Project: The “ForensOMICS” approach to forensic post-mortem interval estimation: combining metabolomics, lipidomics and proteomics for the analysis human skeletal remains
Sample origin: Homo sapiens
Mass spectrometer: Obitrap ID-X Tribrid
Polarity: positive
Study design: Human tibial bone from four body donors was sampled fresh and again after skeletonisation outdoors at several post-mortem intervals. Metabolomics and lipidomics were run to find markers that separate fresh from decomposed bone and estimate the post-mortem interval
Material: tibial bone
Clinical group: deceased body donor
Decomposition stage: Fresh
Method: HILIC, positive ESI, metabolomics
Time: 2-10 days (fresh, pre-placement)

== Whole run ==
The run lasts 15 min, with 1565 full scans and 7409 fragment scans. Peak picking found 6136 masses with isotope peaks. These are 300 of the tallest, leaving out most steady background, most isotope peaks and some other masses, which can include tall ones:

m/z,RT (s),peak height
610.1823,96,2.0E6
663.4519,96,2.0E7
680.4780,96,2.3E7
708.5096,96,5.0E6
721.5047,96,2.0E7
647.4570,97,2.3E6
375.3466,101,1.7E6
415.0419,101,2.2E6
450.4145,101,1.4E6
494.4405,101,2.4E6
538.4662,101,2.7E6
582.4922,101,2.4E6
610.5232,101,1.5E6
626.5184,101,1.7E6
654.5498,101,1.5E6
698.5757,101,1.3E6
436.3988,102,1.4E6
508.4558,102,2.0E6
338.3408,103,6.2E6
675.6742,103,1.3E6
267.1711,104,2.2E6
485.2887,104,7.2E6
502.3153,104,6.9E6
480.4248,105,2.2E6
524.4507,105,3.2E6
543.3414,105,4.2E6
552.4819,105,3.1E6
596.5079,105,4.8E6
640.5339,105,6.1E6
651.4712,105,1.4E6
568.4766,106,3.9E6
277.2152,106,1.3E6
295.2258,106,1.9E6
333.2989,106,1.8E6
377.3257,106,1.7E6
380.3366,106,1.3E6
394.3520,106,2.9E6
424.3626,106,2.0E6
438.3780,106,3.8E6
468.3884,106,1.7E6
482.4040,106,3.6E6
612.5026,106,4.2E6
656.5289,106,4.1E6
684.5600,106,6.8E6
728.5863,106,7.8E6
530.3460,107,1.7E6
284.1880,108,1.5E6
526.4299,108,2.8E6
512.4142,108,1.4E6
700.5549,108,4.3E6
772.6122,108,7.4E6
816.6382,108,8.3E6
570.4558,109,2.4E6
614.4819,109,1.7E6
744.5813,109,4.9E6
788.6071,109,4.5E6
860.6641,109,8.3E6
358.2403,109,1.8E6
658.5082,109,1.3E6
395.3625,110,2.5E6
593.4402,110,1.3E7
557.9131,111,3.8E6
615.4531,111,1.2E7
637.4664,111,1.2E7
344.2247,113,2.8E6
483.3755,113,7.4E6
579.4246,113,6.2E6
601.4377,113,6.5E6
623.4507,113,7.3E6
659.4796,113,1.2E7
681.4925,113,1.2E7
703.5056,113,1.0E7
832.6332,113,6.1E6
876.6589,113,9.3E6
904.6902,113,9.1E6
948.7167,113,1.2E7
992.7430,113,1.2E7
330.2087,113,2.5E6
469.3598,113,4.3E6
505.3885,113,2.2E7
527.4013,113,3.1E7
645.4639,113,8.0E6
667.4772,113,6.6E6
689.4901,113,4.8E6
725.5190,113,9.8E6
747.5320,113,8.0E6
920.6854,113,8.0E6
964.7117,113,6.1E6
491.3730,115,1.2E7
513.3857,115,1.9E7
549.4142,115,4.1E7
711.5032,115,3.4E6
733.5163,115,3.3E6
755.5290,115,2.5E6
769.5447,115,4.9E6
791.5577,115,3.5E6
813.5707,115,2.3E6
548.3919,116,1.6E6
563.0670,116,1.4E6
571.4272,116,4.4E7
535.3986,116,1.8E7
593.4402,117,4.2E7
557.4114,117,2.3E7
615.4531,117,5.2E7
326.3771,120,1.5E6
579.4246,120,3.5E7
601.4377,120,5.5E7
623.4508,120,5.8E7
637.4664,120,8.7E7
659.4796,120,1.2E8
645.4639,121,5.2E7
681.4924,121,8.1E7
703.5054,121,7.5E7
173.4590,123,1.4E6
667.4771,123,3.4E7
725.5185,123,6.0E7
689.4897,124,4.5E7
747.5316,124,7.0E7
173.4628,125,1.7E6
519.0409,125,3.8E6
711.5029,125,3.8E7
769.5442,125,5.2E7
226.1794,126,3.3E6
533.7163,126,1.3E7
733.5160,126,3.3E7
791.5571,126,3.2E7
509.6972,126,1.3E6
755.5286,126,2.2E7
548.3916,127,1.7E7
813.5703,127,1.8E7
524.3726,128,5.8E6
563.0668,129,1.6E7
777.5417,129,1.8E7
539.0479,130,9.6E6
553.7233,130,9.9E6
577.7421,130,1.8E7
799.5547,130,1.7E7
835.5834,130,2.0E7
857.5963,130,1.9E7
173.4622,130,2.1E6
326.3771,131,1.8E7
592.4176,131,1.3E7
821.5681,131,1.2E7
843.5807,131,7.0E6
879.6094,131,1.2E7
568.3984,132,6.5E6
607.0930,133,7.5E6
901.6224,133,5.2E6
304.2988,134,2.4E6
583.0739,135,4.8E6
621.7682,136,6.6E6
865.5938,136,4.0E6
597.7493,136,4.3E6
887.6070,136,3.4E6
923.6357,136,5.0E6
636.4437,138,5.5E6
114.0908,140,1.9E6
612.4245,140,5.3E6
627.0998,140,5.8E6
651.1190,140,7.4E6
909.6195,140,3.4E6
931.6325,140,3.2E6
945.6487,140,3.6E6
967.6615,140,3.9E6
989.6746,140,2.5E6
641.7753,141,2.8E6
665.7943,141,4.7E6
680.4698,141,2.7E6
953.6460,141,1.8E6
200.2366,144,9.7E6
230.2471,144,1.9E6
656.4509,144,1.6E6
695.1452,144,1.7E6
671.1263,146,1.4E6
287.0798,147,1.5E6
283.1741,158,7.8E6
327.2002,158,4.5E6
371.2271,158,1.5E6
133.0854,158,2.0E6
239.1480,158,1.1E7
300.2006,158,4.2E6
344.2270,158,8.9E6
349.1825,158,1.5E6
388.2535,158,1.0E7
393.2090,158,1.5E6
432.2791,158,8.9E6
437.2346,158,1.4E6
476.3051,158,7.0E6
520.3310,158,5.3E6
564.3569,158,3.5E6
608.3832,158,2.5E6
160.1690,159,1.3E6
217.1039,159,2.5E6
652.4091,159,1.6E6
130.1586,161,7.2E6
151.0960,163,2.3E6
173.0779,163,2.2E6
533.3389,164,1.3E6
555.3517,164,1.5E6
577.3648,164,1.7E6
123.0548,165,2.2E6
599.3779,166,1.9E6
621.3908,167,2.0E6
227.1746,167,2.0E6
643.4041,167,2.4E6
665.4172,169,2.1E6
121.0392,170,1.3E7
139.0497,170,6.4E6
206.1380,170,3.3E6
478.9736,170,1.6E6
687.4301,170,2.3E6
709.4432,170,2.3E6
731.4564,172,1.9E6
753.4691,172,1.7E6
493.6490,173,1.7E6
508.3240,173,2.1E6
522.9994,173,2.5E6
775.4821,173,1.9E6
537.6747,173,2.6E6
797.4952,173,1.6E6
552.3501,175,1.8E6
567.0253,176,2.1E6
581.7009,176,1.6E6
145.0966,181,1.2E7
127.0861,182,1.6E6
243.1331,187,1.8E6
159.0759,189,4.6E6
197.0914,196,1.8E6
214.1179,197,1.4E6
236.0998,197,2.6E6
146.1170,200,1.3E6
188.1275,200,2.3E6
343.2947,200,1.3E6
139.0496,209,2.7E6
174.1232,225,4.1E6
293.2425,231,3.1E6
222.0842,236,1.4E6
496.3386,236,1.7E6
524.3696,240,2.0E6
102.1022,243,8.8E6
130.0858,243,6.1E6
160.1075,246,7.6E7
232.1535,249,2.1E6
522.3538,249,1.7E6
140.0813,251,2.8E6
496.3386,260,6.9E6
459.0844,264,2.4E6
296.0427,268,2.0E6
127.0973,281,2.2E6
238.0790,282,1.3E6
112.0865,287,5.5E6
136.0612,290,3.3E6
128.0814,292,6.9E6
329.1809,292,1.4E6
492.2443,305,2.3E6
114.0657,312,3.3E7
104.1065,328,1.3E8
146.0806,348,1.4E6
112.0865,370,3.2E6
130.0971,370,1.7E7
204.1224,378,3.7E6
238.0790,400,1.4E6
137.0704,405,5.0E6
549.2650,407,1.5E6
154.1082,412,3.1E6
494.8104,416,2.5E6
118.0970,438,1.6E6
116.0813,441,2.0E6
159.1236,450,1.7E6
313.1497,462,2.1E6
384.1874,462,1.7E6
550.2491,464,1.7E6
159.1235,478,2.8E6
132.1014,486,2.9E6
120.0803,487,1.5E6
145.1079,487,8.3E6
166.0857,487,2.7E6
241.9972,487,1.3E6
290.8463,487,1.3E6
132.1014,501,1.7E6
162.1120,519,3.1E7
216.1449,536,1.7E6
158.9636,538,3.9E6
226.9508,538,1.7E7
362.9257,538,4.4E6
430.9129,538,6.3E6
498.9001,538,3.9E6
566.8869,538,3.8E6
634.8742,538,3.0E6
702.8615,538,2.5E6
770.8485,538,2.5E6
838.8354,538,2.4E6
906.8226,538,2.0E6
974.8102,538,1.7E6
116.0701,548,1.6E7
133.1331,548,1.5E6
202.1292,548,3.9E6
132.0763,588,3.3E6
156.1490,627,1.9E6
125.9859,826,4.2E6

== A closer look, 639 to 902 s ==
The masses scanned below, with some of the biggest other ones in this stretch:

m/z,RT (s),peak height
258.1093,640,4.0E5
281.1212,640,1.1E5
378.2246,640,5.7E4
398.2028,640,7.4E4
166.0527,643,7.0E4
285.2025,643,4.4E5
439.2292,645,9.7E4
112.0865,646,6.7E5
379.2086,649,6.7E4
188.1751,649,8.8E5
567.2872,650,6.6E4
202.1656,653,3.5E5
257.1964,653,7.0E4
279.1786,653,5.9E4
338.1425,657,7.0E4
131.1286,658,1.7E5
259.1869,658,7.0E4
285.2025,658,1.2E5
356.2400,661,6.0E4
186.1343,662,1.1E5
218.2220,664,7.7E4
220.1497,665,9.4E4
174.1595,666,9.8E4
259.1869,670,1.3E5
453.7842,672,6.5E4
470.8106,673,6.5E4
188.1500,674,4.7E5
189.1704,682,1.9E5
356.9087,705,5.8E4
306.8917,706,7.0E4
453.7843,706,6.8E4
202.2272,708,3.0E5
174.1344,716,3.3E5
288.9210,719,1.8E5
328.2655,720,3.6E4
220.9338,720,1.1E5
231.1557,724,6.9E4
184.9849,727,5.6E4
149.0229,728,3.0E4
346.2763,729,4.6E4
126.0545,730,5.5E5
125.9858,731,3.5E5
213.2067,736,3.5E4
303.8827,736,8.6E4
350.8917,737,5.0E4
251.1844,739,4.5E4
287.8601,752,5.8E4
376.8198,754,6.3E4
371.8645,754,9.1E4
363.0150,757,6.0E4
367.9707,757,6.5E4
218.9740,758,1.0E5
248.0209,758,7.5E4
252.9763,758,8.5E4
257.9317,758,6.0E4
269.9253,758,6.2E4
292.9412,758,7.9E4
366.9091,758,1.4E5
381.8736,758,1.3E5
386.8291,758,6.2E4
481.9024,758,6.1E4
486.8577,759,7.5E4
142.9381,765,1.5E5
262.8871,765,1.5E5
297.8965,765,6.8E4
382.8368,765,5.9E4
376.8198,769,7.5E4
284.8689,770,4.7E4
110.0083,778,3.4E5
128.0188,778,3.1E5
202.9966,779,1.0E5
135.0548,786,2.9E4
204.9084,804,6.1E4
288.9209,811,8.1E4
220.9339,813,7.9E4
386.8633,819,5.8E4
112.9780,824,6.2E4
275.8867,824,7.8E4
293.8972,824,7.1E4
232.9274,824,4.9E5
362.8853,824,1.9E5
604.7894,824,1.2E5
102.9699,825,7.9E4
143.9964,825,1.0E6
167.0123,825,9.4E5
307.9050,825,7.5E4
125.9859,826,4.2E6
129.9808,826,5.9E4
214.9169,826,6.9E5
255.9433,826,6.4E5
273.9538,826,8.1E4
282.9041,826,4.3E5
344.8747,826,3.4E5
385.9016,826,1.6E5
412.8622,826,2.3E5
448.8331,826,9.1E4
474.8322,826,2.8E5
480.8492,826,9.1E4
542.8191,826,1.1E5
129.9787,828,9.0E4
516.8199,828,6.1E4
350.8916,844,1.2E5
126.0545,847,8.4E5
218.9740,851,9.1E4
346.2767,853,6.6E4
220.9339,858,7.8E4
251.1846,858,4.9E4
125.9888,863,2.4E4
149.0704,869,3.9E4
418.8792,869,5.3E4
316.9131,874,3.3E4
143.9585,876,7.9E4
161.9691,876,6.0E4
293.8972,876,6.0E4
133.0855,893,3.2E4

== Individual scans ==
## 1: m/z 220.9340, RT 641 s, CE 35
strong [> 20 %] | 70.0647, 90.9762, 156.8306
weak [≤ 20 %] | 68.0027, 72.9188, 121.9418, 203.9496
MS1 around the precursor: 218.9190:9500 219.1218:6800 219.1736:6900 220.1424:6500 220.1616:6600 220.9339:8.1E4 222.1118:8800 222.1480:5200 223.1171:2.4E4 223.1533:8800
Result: Likely inorganic or metal-containing ion.

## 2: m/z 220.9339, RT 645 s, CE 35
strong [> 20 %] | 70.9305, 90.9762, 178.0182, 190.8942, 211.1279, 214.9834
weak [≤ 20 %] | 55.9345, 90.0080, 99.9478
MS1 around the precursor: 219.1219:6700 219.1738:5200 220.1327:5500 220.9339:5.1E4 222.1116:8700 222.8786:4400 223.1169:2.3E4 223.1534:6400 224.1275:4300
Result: Likely inorganic or metal-containing ion.

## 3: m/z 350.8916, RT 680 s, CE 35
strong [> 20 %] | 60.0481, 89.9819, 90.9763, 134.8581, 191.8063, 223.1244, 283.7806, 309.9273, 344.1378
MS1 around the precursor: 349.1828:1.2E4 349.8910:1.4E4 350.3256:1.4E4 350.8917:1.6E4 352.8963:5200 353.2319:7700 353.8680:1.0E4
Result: Likely inorganic or metal-containing ion.

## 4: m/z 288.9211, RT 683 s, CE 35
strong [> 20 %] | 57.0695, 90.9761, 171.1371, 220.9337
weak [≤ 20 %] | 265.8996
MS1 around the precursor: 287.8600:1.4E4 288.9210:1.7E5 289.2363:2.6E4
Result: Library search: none. No formula scored well.

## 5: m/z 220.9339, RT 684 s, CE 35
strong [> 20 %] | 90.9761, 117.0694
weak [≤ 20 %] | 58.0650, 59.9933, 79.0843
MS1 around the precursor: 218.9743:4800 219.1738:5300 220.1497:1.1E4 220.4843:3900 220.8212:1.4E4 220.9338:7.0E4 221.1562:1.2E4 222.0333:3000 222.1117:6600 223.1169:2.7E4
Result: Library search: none. No formula scored well.

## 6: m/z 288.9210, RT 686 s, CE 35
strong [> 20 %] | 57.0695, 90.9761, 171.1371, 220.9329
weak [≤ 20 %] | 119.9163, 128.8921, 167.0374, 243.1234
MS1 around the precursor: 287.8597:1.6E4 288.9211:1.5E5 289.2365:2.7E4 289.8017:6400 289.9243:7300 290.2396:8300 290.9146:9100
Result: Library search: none. No formula scored well.

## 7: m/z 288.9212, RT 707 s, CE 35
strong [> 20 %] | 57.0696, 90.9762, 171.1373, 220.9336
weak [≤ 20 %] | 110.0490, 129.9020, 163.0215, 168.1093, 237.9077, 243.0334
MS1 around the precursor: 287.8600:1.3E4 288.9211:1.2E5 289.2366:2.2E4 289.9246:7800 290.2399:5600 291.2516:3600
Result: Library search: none. No formula scored well.

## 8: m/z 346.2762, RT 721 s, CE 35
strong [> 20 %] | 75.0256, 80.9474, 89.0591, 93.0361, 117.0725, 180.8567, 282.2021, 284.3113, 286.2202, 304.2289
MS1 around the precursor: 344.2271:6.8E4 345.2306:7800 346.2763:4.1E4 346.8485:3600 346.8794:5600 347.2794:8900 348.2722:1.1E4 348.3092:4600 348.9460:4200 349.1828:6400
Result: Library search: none. Candidate ion formulas, none certain: C19H40NO2S+ 0.12. Losses from the precursor: C3H6 to 304.2289.

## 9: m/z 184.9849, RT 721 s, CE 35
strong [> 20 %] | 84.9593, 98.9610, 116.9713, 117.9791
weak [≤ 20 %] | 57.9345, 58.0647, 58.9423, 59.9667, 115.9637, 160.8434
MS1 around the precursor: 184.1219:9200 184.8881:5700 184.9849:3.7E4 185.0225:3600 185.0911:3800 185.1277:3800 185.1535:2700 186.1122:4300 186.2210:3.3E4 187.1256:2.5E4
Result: Likely inorganic or metal-containing ion.

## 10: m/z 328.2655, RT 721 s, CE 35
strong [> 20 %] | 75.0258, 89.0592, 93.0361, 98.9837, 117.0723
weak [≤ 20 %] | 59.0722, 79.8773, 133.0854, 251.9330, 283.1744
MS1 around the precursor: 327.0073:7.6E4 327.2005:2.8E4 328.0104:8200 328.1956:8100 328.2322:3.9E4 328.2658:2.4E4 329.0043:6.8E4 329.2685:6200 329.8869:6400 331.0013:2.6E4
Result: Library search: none. No formula scored well. The spectrum may be mixed.

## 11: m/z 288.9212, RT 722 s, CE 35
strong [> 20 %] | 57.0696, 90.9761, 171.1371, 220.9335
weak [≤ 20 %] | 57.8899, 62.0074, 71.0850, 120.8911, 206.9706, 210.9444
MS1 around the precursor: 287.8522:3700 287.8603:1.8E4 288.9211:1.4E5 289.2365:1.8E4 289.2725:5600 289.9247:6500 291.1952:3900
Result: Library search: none. No formula scored well.

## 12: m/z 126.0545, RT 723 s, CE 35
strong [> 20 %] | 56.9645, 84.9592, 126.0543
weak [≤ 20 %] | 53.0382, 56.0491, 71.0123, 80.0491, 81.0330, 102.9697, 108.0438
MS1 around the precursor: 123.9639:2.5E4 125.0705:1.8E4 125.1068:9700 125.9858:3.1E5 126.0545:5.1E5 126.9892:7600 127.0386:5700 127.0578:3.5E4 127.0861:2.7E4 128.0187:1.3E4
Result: Likely formula C6H7NO2 ([M+H]+, ion C6H8NO2+).

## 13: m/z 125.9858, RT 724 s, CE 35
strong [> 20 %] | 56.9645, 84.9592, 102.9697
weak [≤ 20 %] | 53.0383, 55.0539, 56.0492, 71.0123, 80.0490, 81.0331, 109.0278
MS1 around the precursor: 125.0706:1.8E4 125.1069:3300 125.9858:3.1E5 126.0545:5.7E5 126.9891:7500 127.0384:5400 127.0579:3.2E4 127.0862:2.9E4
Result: Probably not a sample metabolite as such: calcium adduct ion, CaC3H4NO2+. The spectrum may be mixed.

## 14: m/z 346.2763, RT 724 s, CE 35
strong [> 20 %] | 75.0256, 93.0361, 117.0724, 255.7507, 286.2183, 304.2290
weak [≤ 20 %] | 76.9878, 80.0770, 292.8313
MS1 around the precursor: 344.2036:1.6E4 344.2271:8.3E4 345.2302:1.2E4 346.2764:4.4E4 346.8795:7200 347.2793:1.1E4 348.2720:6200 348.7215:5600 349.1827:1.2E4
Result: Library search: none. Candidate ion formulas, none certain: C19H40NO2S+ 0.22. Losses from the precursor: C3H6 to 304.2290.

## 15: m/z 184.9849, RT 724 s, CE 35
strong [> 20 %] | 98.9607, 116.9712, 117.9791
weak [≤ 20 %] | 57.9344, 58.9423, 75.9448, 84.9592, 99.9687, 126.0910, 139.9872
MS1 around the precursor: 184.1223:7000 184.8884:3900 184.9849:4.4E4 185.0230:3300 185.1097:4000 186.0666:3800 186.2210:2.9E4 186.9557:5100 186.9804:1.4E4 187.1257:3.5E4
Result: Likely inorganic or metal-containing ion.

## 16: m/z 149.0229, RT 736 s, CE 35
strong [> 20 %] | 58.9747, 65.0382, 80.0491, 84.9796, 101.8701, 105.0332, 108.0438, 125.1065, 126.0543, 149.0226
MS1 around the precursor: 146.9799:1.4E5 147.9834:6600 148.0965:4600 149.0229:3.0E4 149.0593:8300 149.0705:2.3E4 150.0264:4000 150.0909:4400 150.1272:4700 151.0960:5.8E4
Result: Ion formula probably C8H5O3+. Much of the strong signal is not assigned to this ion. The spectrum may be mixed.

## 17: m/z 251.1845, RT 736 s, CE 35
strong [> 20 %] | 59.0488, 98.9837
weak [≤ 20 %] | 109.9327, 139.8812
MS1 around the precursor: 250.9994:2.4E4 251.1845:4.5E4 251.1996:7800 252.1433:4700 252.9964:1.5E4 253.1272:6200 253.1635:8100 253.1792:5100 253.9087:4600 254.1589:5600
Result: Tentatively Tetrapropylene glycol, CC(O)COC(C)COC(C)COC(C)CO (C12H26O5, [M+H]+). A better scan would help confirm this.
Peaks: m/z 59.0488 C3H7O+ loss of C9H20O4
Candidates for C12H26O5 [M+H]+, with the chance of each: 0.62 Tetrapropylene glycol, CC(O)COC(C)COC(C)COC(C)CO; 0.04 CC(O)COC(C)COCC(C)OCC(C)O; 0.34 something else

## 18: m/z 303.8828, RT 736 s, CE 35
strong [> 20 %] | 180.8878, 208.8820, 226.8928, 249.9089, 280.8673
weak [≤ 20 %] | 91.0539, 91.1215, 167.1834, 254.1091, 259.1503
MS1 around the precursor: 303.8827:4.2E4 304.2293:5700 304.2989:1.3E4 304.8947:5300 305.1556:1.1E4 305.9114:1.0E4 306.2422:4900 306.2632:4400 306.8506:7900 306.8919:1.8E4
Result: Likely inorganic or metal-containing ion.

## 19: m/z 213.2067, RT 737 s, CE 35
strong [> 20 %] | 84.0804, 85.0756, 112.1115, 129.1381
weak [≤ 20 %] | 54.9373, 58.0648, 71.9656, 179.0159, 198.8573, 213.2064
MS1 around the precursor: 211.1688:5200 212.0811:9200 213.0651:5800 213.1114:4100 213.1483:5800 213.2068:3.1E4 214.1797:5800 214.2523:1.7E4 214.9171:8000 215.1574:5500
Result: The ion is C11H25N4+.
Peaks: m/z 213.2064 C11H25N4+ (precursor); m/z 129.1381 C7H17N2+ loss of C4H8N2; m/z 112.1115 C7H14N+ loss of C4H11N3; m/z 85.0756 C4H9N2+ loss of C7H16N2; m/z 84.0804 C5H10N+ loss of C6H15N3; m/z 58.0648 C3H8N+ loss of C8H17N3

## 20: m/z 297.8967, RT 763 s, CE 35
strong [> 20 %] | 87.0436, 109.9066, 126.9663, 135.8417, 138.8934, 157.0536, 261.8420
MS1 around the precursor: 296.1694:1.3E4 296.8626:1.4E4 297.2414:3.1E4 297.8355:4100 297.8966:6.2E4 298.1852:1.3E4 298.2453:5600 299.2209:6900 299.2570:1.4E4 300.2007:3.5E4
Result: Likely inorganic or metal-containing ion.

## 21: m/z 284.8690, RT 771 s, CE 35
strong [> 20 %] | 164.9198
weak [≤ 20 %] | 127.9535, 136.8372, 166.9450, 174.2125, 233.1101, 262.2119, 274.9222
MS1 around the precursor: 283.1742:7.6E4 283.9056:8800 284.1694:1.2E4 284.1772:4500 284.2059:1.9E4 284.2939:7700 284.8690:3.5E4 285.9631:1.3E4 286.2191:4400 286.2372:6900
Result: Likely inorganic or metal-containing ion.

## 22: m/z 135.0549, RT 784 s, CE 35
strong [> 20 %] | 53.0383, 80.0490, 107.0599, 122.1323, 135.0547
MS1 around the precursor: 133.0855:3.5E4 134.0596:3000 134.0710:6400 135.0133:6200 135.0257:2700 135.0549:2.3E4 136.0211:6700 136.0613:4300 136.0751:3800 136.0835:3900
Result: The ion is C7H7N2O+.
Peaks: m/z 135.0547 C7H7N2O+ (precursor); m/z 107.0599 C6H7N2+ loss of CO; m/z 80.0490 C5H6N+ loss of C2HNO; m/z 53.0383 C4H5+ loss of C3H2N2O

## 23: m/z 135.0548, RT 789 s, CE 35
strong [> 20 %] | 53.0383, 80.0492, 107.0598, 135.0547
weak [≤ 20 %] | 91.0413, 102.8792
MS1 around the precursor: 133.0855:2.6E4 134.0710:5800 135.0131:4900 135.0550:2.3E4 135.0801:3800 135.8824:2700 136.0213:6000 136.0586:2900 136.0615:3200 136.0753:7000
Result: The ion is C7H7N2O+.
Peaks: m/z 135.0547 C7H7N2O+ (precursor); m/z 107.0598 C6H7N2+ loss of CO; m/z 91.0413 C6H5N+•; m/z 80.0492 C5H6N+ loss of C2HNO; m/z 53.0383 C4H5+ loss of C3H2N2O

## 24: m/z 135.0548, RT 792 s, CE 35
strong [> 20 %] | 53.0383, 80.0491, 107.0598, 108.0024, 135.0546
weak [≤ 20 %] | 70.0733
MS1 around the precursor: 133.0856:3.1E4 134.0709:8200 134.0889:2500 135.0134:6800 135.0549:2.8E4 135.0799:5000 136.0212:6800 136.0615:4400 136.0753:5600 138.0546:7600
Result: The ion is C7H7N2O+.
Peaks: m/z 135.0546 C7H7N2O+ (precursor); m/z 107.0598 C6H7N2+ loss of CO; m/z 80.0491 C5H6N+ loss of C2HNO; m/z 53.0383 C4H5+ loss of C3H2N2O

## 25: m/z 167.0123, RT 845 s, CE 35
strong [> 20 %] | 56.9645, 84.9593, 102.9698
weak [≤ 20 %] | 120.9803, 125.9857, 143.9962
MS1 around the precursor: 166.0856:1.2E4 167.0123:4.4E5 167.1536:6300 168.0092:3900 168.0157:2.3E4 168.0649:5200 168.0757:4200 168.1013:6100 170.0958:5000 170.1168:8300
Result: Likely inorganic or metal-containing ion.

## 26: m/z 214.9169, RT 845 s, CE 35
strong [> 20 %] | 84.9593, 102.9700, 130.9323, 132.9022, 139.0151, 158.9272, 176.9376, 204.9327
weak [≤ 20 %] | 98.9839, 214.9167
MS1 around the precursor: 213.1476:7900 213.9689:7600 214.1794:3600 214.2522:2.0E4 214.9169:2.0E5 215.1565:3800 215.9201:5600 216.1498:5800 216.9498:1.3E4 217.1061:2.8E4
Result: Likely inorganic or metal-containing ion.

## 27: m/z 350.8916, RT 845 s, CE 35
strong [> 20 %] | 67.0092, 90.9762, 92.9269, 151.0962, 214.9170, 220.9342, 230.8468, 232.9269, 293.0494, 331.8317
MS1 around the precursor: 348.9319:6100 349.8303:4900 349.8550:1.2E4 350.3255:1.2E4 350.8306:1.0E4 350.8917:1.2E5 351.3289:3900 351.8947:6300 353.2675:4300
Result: Likely inorganic or metal-containing ion.

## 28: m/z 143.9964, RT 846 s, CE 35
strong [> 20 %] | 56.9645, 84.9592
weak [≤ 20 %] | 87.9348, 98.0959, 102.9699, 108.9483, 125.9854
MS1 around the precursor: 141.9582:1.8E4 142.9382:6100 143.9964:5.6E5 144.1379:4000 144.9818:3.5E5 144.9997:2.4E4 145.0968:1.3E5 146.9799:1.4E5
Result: Likely inorganic or metal-containing ion.

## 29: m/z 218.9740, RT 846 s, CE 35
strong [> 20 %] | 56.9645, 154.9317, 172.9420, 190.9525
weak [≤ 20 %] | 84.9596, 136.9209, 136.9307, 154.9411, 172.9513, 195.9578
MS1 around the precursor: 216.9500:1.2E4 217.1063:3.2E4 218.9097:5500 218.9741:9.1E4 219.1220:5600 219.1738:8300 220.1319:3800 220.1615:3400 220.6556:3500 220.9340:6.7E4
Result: Likely inorganic or metal-containing ion.

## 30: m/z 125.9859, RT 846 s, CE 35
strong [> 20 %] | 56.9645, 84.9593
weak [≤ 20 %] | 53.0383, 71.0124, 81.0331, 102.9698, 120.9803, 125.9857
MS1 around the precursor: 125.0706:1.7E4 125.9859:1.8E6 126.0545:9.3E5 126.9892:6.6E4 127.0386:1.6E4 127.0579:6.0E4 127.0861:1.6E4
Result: Probably not a sample metabolite as such: calcium adduct ion, CaC3H4NO2+.

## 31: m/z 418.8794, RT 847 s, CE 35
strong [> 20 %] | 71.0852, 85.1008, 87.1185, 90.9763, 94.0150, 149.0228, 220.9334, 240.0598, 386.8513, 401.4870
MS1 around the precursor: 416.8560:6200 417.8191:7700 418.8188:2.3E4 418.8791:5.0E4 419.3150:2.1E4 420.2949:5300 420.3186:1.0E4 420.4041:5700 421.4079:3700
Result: Likely inorganic or metal-containing ion. A better scan would help confirm this.

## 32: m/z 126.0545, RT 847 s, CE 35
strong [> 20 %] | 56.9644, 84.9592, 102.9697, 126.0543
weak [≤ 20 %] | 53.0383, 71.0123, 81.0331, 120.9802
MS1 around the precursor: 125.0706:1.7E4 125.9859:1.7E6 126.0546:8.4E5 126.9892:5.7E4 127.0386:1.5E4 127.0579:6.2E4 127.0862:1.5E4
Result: The ion is C6H8NO2+. Much of the strong signal is not assigned to this ion. The spectrum may be mixed.

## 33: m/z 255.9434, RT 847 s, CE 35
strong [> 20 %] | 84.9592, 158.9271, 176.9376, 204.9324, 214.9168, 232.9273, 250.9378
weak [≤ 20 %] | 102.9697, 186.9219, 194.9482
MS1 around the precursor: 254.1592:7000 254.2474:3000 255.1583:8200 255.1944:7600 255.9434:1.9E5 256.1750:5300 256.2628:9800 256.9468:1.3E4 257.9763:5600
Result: Likely inorganic or metal-containing ion.

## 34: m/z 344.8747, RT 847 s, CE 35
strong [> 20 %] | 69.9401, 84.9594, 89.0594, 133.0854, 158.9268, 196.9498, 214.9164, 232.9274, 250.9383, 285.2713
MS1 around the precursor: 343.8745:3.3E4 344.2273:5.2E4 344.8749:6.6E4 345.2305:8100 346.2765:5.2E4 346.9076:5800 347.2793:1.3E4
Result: Likely inorganic or metal-containing ion.

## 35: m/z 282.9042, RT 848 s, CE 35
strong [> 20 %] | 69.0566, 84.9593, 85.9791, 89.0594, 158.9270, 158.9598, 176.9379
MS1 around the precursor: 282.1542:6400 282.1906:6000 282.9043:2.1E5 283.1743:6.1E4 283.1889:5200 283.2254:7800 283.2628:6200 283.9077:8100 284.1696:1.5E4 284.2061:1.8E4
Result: Likely inorganic or metal-containing ion.

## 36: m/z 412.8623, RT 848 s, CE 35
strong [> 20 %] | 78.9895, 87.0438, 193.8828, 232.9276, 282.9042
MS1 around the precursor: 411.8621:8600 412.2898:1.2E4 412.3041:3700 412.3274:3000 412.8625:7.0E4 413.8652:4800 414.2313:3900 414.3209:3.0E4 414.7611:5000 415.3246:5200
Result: Likely inorganic or metal-containing ion.

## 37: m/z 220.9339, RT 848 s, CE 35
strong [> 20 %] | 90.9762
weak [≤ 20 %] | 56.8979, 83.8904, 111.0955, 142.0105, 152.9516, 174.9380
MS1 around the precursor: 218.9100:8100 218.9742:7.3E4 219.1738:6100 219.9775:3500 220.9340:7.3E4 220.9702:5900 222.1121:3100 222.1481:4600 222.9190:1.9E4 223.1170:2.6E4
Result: Likely inorganic or metal-containing ion.

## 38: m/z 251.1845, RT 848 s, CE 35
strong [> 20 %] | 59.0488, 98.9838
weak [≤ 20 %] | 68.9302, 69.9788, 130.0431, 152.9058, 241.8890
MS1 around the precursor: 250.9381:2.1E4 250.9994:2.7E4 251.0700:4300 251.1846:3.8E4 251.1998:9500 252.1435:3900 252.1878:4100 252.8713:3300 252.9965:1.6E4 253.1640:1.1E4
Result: The ion is C12H27O5+. A better scan would help confirm this. Much of the strong signal is not assigned to this ion. The spectrum may be mixed.

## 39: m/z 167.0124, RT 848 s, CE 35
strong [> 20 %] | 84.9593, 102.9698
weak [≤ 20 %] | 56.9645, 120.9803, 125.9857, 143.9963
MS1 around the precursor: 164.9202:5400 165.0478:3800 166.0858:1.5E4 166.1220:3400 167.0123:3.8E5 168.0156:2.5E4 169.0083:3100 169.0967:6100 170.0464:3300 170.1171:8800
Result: Likely inorganic or metal-containing ion.

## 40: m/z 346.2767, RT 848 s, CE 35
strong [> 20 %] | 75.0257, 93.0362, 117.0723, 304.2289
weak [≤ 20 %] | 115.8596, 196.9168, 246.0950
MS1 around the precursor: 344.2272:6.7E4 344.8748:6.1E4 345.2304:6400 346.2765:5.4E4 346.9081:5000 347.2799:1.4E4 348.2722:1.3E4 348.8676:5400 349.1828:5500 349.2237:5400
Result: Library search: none. Candidate ion formulas, none certain: C19H40NO2S+ 0.20. Losses from the precursor: C3H6 to 304.2289.

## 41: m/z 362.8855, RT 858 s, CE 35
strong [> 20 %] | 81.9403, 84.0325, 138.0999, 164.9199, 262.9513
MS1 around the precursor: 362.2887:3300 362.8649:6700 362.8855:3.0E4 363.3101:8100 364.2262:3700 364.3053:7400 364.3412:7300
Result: Likely inorganic or metal-containing ion.

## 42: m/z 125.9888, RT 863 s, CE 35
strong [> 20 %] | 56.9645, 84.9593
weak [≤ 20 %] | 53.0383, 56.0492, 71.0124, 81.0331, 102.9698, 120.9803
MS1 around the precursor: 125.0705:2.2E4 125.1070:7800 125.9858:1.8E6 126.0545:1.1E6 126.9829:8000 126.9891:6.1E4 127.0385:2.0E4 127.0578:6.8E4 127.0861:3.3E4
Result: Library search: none. No formula scored well. The spectrum may be mixed.

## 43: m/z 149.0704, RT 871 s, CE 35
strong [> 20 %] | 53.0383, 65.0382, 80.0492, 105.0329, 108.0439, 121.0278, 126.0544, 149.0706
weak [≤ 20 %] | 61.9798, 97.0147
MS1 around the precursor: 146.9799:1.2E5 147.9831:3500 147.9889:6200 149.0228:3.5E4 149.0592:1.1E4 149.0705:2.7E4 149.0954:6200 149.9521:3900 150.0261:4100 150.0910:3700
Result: The ion is C8H9N2O+.
Peaks: m/z 149.0706 C8H9N2O+ (precursor); m/z 108.0439 C6H6NO+ loss of C2H3N; m/z 105.0329 C7H5O+ loss of CH4N2; m/z 80.0492 C5H6N+ loss of C3H3NO; m/z 65.0382 C5H5+ loss of C3H4N2O; m/z 53.0383 C4H5+ loss of C4H4N2O

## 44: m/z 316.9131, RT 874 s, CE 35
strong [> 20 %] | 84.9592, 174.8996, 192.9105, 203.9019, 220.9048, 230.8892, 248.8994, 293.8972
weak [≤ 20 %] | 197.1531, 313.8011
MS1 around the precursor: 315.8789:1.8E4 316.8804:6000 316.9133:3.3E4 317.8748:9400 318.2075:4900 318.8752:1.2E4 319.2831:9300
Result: Likely inorganic or metal-containing ion.

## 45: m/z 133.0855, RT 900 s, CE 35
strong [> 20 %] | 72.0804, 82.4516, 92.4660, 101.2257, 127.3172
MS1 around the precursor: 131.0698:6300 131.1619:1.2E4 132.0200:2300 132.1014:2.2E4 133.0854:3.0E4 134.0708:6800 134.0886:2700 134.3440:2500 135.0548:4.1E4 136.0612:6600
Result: Ion formula probably C6H13O3+. A better scan would help confirm this. Much of the strong signal is not assigned to this ion.

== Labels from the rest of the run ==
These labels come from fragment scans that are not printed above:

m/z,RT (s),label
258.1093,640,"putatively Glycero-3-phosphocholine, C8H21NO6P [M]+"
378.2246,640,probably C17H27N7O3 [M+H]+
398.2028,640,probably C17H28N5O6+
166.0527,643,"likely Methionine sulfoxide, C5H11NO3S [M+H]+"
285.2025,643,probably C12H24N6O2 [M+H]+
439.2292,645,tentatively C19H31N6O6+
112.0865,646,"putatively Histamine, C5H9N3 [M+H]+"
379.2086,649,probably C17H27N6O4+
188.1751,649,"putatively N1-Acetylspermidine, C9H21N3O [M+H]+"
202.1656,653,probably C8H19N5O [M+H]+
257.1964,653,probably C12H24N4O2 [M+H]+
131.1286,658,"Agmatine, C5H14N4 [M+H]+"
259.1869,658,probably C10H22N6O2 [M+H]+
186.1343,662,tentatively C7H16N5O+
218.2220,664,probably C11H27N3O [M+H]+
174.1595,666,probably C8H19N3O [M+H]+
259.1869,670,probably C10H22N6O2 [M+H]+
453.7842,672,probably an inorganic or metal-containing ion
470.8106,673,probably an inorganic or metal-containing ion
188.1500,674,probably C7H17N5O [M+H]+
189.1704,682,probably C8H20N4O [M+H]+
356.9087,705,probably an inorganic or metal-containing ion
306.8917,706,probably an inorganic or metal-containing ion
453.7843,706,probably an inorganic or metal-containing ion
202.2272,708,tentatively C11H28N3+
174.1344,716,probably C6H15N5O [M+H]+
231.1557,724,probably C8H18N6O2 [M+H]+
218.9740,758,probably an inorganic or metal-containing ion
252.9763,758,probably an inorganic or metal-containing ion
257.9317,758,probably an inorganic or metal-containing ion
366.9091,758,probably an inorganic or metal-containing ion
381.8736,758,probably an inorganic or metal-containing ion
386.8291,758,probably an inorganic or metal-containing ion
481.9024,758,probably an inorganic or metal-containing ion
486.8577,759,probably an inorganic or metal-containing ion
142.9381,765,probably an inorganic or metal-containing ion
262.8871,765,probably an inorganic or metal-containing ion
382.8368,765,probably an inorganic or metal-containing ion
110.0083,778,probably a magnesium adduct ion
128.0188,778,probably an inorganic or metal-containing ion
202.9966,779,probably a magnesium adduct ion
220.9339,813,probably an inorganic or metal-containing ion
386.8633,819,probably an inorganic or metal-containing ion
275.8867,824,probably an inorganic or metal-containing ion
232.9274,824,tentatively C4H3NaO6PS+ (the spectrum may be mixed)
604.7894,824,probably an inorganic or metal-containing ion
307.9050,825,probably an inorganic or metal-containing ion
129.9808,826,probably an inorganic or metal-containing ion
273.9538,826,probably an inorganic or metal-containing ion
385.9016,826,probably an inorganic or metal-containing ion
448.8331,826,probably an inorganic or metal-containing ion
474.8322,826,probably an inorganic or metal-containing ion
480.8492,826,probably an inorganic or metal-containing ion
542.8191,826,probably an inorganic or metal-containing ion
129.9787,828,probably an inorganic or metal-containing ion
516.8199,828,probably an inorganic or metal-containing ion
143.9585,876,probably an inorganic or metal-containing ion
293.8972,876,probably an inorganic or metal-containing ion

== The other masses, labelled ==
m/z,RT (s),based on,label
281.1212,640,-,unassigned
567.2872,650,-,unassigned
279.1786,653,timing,probably [M+Na]+ of the molecule that gives 257.1964 (C12H24N4O2)
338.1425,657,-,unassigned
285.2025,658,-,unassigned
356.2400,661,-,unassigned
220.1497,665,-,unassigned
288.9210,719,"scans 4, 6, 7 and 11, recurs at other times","unassigned (perhaps background, or a peak's tail)"
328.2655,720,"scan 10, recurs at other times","unassigned (perhaps background, or a peak's tail)"
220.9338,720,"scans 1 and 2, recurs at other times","probably an inorganic or metal-containing ion (perhaps background, or a peak's tail)"
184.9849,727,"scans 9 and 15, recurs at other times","probably an inorganic or metal-containing ion (perhaps background, or a peak's tail)"
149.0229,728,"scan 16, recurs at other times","tentatively C8H5O3+ (the spectrum may be mixed) (perhaps background, or a peak's tail)"
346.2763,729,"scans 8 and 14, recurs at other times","unassigned (perhaps background, or a peak's tail)"
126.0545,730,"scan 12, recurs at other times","probably C6H7NO2 [M+H]+ (perhaps background, or a peak's tail)"
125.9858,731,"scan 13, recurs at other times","probably a calcium adduct ion (perhaps background, or a peak's tail)"
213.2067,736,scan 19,C11H25N4+
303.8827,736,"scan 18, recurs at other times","probably an inorganic or metal-containing ion (perhaps background, or a peak's tail)"
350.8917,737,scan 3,probably an inorganic or metal-containing ion
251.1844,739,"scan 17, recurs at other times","tentatively Tetrapropylene glycol, C12H26O5 [M+H]+, usually a lab contaminant (perhaps background, or a peak's tail)"
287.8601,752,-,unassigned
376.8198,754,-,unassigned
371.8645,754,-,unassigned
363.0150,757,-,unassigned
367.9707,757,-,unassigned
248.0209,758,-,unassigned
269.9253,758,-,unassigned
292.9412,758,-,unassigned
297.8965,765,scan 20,probably an inorganic or metal-containing ion
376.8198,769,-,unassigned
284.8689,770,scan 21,probably an inorganic or metal-containing ion
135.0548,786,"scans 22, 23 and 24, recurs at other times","C7H7N2O+ (perhaps background, or a peak's tail)"
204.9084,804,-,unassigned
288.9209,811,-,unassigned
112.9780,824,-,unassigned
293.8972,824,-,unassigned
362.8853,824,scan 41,probably an inorganic or metal-containing ion
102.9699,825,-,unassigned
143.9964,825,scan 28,probably an inorganic or metal-containing ion
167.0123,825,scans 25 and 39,probably an inorganic or metal-containing ion
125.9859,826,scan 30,probably a calcium adduct ion
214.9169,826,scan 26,probably an inorganic or metal-containing ion
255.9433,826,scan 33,probably an inorganic or metal-containing ion
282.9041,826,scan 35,probably an inorganic or metal-containing ion
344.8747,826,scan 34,probably an inorganic or metal-containing ion
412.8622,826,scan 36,probably an inorganic or metal-containing ion
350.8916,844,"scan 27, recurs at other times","probably an inorganic or metal-containing ion (perhaps background, or a peak's tail)"
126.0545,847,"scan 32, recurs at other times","probably C6H8NO2+ (the spectrum may be mixed) (perhaps background, or a peak's tail)"
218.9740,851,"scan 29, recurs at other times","probably an inorganic or metal-containing ion (perhaps background, or a peak's tail)"
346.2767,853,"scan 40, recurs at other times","unassigned (perhaps background, or a peak's tail)"
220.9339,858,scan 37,probably an inorganic or metal-containing ion
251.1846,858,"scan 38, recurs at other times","probably C12H27O5+ (the spectrum may be mixed) (perhaps background, or a peak's tail)"
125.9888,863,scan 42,unassigned
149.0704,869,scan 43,C8H9N2O+
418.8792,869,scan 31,probably an inorganic or metal-containing ion
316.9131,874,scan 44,probably an inorganic or metal-containing ion
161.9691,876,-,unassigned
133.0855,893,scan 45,tentatively C6H13O3+ (the spectrum may be mixed)

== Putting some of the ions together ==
- At 653 s, 2 masses probably come from one molecule, C12H24N4O2: 257.1964 [M+H]+ and 279.1786 [M+Na]+.